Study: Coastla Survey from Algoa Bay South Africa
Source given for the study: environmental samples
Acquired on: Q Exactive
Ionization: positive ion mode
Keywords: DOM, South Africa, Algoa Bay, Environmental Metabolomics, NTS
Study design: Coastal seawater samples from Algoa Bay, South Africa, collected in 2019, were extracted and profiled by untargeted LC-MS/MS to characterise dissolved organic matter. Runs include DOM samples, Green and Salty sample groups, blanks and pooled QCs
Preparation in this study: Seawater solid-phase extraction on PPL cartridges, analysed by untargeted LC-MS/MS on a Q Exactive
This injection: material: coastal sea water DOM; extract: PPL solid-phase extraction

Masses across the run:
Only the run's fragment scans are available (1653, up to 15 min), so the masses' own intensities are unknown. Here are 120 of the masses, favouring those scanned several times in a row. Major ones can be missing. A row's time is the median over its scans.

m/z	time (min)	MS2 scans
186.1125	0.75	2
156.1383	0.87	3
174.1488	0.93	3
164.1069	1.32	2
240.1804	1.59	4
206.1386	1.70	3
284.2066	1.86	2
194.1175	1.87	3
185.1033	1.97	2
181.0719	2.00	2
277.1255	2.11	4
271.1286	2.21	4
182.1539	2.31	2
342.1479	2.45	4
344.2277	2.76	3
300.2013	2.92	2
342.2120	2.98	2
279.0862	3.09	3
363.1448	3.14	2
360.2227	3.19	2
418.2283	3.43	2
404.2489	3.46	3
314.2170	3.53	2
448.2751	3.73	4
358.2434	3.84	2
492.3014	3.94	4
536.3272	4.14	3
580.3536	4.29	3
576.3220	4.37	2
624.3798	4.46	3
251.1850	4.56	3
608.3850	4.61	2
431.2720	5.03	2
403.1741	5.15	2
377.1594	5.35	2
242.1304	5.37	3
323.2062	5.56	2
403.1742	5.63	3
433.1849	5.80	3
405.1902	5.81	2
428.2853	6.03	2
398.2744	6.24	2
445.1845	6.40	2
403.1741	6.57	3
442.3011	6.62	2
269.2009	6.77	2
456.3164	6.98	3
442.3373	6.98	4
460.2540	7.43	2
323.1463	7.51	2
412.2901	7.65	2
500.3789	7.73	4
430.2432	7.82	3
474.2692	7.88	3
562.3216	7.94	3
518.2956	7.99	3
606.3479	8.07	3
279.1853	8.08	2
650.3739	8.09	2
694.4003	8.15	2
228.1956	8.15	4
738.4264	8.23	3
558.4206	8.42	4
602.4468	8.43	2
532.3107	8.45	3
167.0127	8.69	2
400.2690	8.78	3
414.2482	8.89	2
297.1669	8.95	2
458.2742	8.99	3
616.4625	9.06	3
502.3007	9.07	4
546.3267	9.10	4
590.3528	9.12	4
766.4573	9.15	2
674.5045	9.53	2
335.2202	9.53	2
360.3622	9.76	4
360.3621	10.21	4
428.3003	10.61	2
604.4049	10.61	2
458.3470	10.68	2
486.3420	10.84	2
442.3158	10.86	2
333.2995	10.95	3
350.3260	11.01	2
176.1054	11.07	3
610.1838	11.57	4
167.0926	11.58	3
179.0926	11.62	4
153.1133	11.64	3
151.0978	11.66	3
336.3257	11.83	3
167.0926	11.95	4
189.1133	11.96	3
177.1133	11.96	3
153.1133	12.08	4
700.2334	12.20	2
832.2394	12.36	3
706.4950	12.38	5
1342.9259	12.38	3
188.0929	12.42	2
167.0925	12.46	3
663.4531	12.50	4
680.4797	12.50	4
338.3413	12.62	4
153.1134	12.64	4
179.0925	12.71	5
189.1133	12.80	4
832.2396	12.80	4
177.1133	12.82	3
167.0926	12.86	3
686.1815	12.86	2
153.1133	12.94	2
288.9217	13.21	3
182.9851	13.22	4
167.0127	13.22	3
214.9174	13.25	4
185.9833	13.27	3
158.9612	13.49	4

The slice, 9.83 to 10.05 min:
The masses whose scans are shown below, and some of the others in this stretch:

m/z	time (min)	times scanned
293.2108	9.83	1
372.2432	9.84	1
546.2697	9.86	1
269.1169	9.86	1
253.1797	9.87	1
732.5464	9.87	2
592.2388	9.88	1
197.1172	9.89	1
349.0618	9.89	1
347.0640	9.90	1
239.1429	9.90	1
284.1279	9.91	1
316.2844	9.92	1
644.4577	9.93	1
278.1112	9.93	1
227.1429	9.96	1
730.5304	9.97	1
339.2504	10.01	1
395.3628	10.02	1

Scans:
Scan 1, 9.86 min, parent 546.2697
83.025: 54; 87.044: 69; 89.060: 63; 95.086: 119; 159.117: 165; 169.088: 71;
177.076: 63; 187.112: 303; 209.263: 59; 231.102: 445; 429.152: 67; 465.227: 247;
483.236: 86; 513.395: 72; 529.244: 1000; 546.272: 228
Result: Likely formula C29H36O9 ([M+NH4]+, ion C29H40NO9+). (p = 0.78).
Fragment ions: 87.044 C4H7O2+ | 89.060 C4H9O2+ | 95.086 C7H11+ | 159.117 C12H15+ | 177.076 C7H13O5+ | 187.112 C13H15O+ | 231.102 C14H15O3+ | 465.227 C28H33O6+ | 529.244 C29H37O9+ | 546.272 precursor

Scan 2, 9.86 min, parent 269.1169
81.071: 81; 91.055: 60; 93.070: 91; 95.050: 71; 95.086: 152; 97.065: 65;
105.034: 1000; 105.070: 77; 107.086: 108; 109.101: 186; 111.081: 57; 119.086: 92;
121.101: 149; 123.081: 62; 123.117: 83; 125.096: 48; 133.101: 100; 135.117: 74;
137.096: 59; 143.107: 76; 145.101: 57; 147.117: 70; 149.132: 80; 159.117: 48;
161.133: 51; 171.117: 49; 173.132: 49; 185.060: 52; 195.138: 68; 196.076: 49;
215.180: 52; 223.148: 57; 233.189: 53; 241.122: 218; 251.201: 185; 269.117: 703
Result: Composition C17H17O3+; not identified further. (p = 0.92).
Fragment ions: 81.071 C6H9+ | 91.055 C7H7+ | 93.070 C7H9+ | 95.050 C6H7O+ | 95.086 C7H11+ | 97.065 C6H9O+ | 105.034 C7H5O+ | 105.070 C8H9+ | 107.086 C8H11+ | 111.081 C7H11O+ | 119.086 C9H11+ | 121.101 C9H13+ | 123.081 C8H11O+ | 133.101 C10H13+ | 137.096 C9H13O+ | 145.101 C11H13+ | 171.117 C13H15+ | 185.060 C12H9O2+ | 241.122 C16H17O2+ | 269.117 precursor

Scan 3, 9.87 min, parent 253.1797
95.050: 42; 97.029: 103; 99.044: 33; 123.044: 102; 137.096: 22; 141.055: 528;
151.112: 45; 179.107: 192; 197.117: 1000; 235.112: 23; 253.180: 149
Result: Likely formula C15H24O3 ([M+H]+, ion C15H25O3+). (p = 0.94).
Fragment ions: 95.050 C6H7O+ | 97.029 C5H5O2+ | 123.044 C7H7O2+ | 141.055 C7H9O3+ | 151.112 C10H15O+ | 179.107 C11H15O2+ | 197.117 C11H17O3+ | 253.180 precursor
Ranked candidates for C15H24O3 [M+H]+: 5,7-ditert-butyl-8-oxabicyclo[3.2.1]octane-3,6-dione, CC(C)(C)C1C(=O)C2(C(C)(C)C)CC(=O)CC1O2, p=0.09 | CC(C)(C)CC(=O)C=CC=CC(=O)OC(C)(C)C (in silico), p=0.04 | not listed, p=0.87

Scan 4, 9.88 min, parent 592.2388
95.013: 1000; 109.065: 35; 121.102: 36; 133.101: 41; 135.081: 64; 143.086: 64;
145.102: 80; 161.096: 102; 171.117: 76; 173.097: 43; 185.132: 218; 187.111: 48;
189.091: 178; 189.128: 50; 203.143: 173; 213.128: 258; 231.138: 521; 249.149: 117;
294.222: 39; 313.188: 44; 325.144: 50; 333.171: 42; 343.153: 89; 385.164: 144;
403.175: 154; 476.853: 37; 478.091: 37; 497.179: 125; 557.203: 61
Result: Likely formula C29H34O12 ([M+NH4]+, ion C29H38NO12+). (p = 0.96).
Fragment ions: 95.013 C5H3O2+ | 133.101 C10H13+ | 135.081 C9H11O+ | 143.086 C11H11+ | 145.102 C11H13+ | 161.096 C11H13O+ | 171.117 C13H15+ | 173.097 C12H13O+ | 185.132 C14H17+ | 187.111 C13H15O+ | 189.091 C12H13O2+ | 189.128 C13H17O+ | 203.143 C14H19O+ | 213.128 C15H17O+ | 231.138 C15H19O2+ | 249.149 C15H21O3+ | 325.144 C20H21O4+ | 333.171 C19H25O5+ | 385.164 C22H25O6+ | 403.175 C22H27O7+ | 557.203 C29H33O11+

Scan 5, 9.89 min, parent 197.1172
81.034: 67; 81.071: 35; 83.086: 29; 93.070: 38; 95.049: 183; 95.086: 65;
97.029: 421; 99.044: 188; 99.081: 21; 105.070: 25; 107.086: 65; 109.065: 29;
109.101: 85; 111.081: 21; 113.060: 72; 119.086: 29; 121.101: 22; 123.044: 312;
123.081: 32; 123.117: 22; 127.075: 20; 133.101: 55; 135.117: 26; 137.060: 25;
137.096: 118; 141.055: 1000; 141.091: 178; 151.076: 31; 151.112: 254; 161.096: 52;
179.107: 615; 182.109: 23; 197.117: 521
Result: Composition C11H17O3+; not identified further. (p = 1.00).
Fragment ions: 81.034 C5H5O+ | 95.049 C6H7O+ | 95.086 C7H11+ | 97.029 C5H5O2+ | 99.044 C5H7O2+ | 107.086 C8H11+ | 109.101 C8H13+ | 113.060 C6H9O2+ | 123.044 C7H7O2+ | 133.101 C10H13+ | 137.096 C9H13O+ | 141.055 C7H9O3+ | 141.091 C8H13O2+ | 151.112 C10H15O+ | 161.096 C11H13O+ | 179.107 C11H15O2+ | 197.117 precursor

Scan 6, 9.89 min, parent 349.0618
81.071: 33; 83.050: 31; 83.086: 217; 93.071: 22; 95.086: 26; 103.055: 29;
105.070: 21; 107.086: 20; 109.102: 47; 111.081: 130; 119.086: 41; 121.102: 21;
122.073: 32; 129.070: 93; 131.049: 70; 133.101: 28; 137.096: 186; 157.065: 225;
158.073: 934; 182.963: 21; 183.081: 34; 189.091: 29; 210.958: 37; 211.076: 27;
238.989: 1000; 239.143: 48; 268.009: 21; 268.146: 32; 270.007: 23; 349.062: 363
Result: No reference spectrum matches. Candidate ion formulas, none certain: C13H18ClN2O5S+ 0.18. By mass alone: 157.065 C11H9O+, 137.096 C9H13O+, 129.070 C10H9+, 111.081 C7H11O+, 83.086 C6H11+.

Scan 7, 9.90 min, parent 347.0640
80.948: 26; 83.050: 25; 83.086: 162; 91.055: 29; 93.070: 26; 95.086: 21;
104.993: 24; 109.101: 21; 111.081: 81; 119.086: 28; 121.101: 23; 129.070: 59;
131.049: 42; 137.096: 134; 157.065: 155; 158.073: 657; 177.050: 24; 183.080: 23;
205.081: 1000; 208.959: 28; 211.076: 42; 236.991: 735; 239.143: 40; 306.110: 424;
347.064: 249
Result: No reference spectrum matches. Formula: undetermined. By mass alone: 157.065 C11H9O+, 137.096 C9H13O+, 129.070 C10H9+, 111.081 C7H11O+, 83.086 C6H11+.

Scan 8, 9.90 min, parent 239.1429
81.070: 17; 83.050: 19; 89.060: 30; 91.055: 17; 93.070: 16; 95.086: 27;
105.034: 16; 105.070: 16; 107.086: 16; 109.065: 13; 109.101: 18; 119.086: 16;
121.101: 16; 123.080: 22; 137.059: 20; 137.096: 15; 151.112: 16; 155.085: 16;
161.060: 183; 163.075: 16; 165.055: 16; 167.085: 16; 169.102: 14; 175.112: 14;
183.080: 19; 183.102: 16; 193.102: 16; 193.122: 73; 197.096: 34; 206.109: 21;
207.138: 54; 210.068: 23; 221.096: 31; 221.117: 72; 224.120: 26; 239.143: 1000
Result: Best ion formula, uncertain: C17H19O+. This spectrum alone may not be enough to confirm it.

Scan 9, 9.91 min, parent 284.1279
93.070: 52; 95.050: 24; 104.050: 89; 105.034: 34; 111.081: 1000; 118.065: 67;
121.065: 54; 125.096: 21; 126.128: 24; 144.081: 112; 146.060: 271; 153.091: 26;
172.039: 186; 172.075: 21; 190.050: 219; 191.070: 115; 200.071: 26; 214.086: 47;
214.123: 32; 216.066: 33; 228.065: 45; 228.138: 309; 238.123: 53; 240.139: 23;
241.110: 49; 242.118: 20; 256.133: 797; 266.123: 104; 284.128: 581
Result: Composition C17H18NO3+; not identified further. (p = 1.00).
Fragment ions: 93.070 C7H9+ | 104.050 C7H6N+ | 111.081 C7H11O+ | 118.065 C8H8N+ | 121.065 C8H9O+ | 144.081 C10H10N+ | 146.060 C9H8NO+ | 172.039 C10H6NO2+ | 190.050 C10H8NO3+ | 191.070 C11H11O3+ | 214.086 C13H12NO2+ | 228.138 C15H18NO+ | 238.123 C16H16NO+ | 256.133 C16H18NO2+ | 284.128 precursor

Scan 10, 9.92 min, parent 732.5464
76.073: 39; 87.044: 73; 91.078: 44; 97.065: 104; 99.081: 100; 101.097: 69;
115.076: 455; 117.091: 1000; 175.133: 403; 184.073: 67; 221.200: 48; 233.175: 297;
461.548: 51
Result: Likely PPG (12), CC(O)COC(C)COC(C)COC(C)COC(C)COC(C)COC(C)COC(C)COC(C)COC(C)COC(C)COC(C)CO (C36H74O13, [M+NH4]+). (p = 0.88).
Fragment ions: 87.044 C4H7O2+ | 97.065 C6H9O+ | 99.081 C6H11O+ | 101.097 C6H13O+ | 115.076 C6H11O2+ | 117.091 C6H13O2+ | 175.133 C9H19O3+ | 233.175 C12H25O4+
Ranked candidates for C36H74O13 [M+NH4]+: PPG (12), CC(O)COC(C)COC(C)COC(C)COC(C)COC(C)COC(C)COC(C)COC(C)COC(C)COC(C)COC(C)CO, p=0.88 | not listed, p=0.12

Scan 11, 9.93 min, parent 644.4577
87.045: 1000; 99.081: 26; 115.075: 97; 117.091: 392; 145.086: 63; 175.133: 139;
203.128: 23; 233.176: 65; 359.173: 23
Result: Likely formula C31H62O12 ([M+NH4]+, ion C31H66NO12+). (p = 0.89).
Fragment ions: 87.045 C4H7O2+ | 115.075 C6H11O2+ | 117.091 C6H13O2+ | 145.086 C7H13O3+ | 175.133 C9H19O3+ | 233.176 C12H25O4+

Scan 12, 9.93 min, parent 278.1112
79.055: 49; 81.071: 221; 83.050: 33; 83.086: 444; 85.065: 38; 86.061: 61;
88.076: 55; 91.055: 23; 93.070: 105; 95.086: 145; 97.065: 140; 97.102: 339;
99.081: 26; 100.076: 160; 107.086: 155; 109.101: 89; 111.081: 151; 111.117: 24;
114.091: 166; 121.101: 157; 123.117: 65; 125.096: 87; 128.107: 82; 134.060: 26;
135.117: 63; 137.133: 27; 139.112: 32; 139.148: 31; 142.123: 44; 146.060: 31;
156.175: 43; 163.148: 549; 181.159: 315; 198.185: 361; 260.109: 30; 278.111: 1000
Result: Likely formula C12H24BrNO ([M+H]+, ion C12H25BrNO+). (p = 0.70).
Fragment ions: 79.055 C6H7+ | 81.071 C6H9+ | 83.050 C5H7O+ | 83.086 C6H11+ | 85.065 C5H9O+ | 86.061 C4H8NO+ | 88.076 C4H10NO+ | 93.070 C7H9+ | 95.086 C7H11+ | 97.065 C6H9O+ | 97.102 C7H13+ | 99.081 C6H11O+ | 100.076 C5H10NO+ | 107.086 C8H11+ | 109.101 C8H13+ | 111.081 C7H11O+ | 111.117 C8H15+ | 114.091 C6H12NO+ | 121.101 C9H13+ | 123.117 C9H15+ | 125.096 C8H13O+ | 128.107 C7H14NO+ | 135.117 C10H15+ | 137.133 C10H17+ | 139.112 C9H15O+ | 139.148 C10H19+ | 142.123 C8H16NO+ | 156.175 C10H22N+ | 198.185 C12H24NO+ | 278.111 precursor
Ranked candidates for C12H24BrNO [M+H]+: 12-bromododecanamide, NC(=O)CCCCCCCCCCCBr, p=0.37 | not listed, p=0.63

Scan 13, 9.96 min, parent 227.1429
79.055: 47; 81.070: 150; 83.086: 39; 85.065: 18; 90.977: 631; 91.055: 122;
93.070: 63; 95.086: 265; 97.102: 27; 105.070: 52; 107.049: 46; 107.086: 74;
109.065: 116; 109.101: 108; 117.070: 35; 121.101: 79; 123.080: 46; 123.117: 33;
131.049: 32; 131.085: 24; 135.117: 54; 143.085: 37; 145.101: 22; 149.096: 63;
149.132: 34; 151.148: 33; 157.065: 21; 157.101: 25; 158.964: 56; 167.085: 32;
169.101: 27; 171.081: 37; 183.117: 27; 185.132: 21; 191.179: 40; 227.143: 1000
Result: Best ion formula, uncertain: C16H19O+. (p = 0.90).
Fragment ions: 79.055 C6H7+ | 81.070 C6H9+ | 83.086 C6H11+ | 91.055 C7H7+ | 93.070 C7H9+ | 95.086 C7H11+ | 97.102 C7H13+ | 105.070 C8H9+ | 107.049 C7H7O+ | 107.086 C8H11+ | 109.065 C7H9O+ | 109.101 C8H13+ | 117.070 C9H9+ | 121.101 C9H13+ | 123.080 C8H11O+ | 123.117 C9H15+ | 131.049 C9H7O+ | 135.117 C10H15+ | 143.085 C11H11+ | 149.096 C10H13O+ | 157.101 C12H13+ | 167.085 C13H11+ | 169.101 C13H13+ | 171.081 C12H11O+ | 183.117 C14H15+ | 227.143 precursor

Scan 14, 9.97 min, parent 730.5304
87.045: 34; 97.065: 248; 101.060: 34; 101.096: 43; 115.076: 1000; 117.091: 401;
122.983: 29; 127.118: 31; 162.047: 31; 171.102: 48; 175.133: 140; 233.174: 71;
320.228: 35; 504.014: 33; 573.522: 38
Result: Likely formula C36H72O13 ([M+NH4]+, ion C36H76NO13+). (p = 0.76).
Fragment ions: 97.065 C6H9O+ | 101.096 C6H13O+ | 115.076 C6H11O2+ | 117.091 C6H13O2+ | 171.102 C9H15O3+ | 175.133 C9H19O3+ | 233.174 C12H25O4+
Ranked candidates for C36H72O13 [M+NH4]+: CC(O)COC(C)COC(C)COC(C)COC(C)COC(C)COC(C)COC(C)COC(C)COC(C)COC(C)COCC1CO1 (in silico), p=0.11 | not listed, p=0.89

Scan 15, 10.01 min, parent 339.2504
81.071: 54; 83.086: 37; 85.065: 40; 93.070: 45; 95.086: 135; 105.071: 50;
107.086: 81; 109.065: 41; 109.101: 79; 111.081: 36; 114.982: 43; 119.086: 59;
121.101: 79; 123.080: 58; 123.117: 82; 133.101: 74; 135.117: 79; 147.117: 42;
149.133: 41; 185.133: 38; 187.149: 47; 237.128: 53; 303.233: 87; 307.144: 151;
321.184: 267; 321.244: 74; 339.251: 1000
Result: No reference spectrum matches. Formula: undetermined. By mass alone: 135.117 C10H15+, 133.101 C10H13+, 123.117 C9H15+, 123.080 C8H11O+, 121.101 C9H13+, 119.086 C9H11+, 111.081 C7H11O+, 109.101 C8H13+, 109.065 C7H9O+, 107.086 C8H11+, 95.086 C7H11+, 93.070 C7H9+, 85.065 C5H9O+.

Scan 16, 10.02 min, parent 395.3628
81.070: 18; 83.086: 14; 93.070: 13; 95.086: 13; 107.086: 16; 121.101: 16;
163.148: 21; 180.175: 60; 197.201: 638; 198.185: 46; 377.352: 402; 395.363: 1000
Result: Best ion formula, uncertain: C24H47N2O2+. (p = 0.78).
Fragment ions: 180.175 C12H22N+ | 197.201 C12H25N2+ | 198.185 C12H24NO+ | 377.352 C24H45N2O+ | 395.363 precursor

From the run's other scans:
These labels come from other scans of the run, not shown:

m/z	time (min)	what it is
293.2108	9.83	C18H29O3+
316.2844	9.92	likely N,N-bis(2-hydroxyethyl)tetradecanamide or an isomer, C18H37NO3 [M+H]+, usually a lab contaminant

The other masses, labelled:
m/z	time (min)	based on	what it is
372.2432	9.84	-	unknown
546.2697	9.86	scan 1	probably C29H36O9 [M+NH4]+
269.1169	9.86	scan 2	C17H17O3+
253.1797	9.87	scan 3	probably C15H24O3 [M+H]+
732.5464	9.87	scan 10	likely PPG (12), C36H74O13 [M+NH4]+, usually a lab contaminant
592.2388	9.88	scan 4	probably C29H34O12 [M+NH4]+
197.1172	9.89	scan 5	C11H17O3+
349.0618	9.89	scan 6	unknown
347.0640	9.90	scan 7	unknown
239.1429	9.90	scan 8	tentatively C17H19O+
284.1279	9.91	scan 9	C17H18NO3+
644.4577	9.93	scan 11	probably C31H62O12 [M+NH4]+
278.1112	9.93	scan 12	probably C12H24BrNO [M+H]+
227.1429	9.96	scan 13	tentatively C16H19O+
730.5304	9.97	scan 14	probably C36H72O13 [M+NH4]+
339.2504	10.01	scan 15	unknown
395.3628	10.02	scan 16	tentatively C24H47N2O2+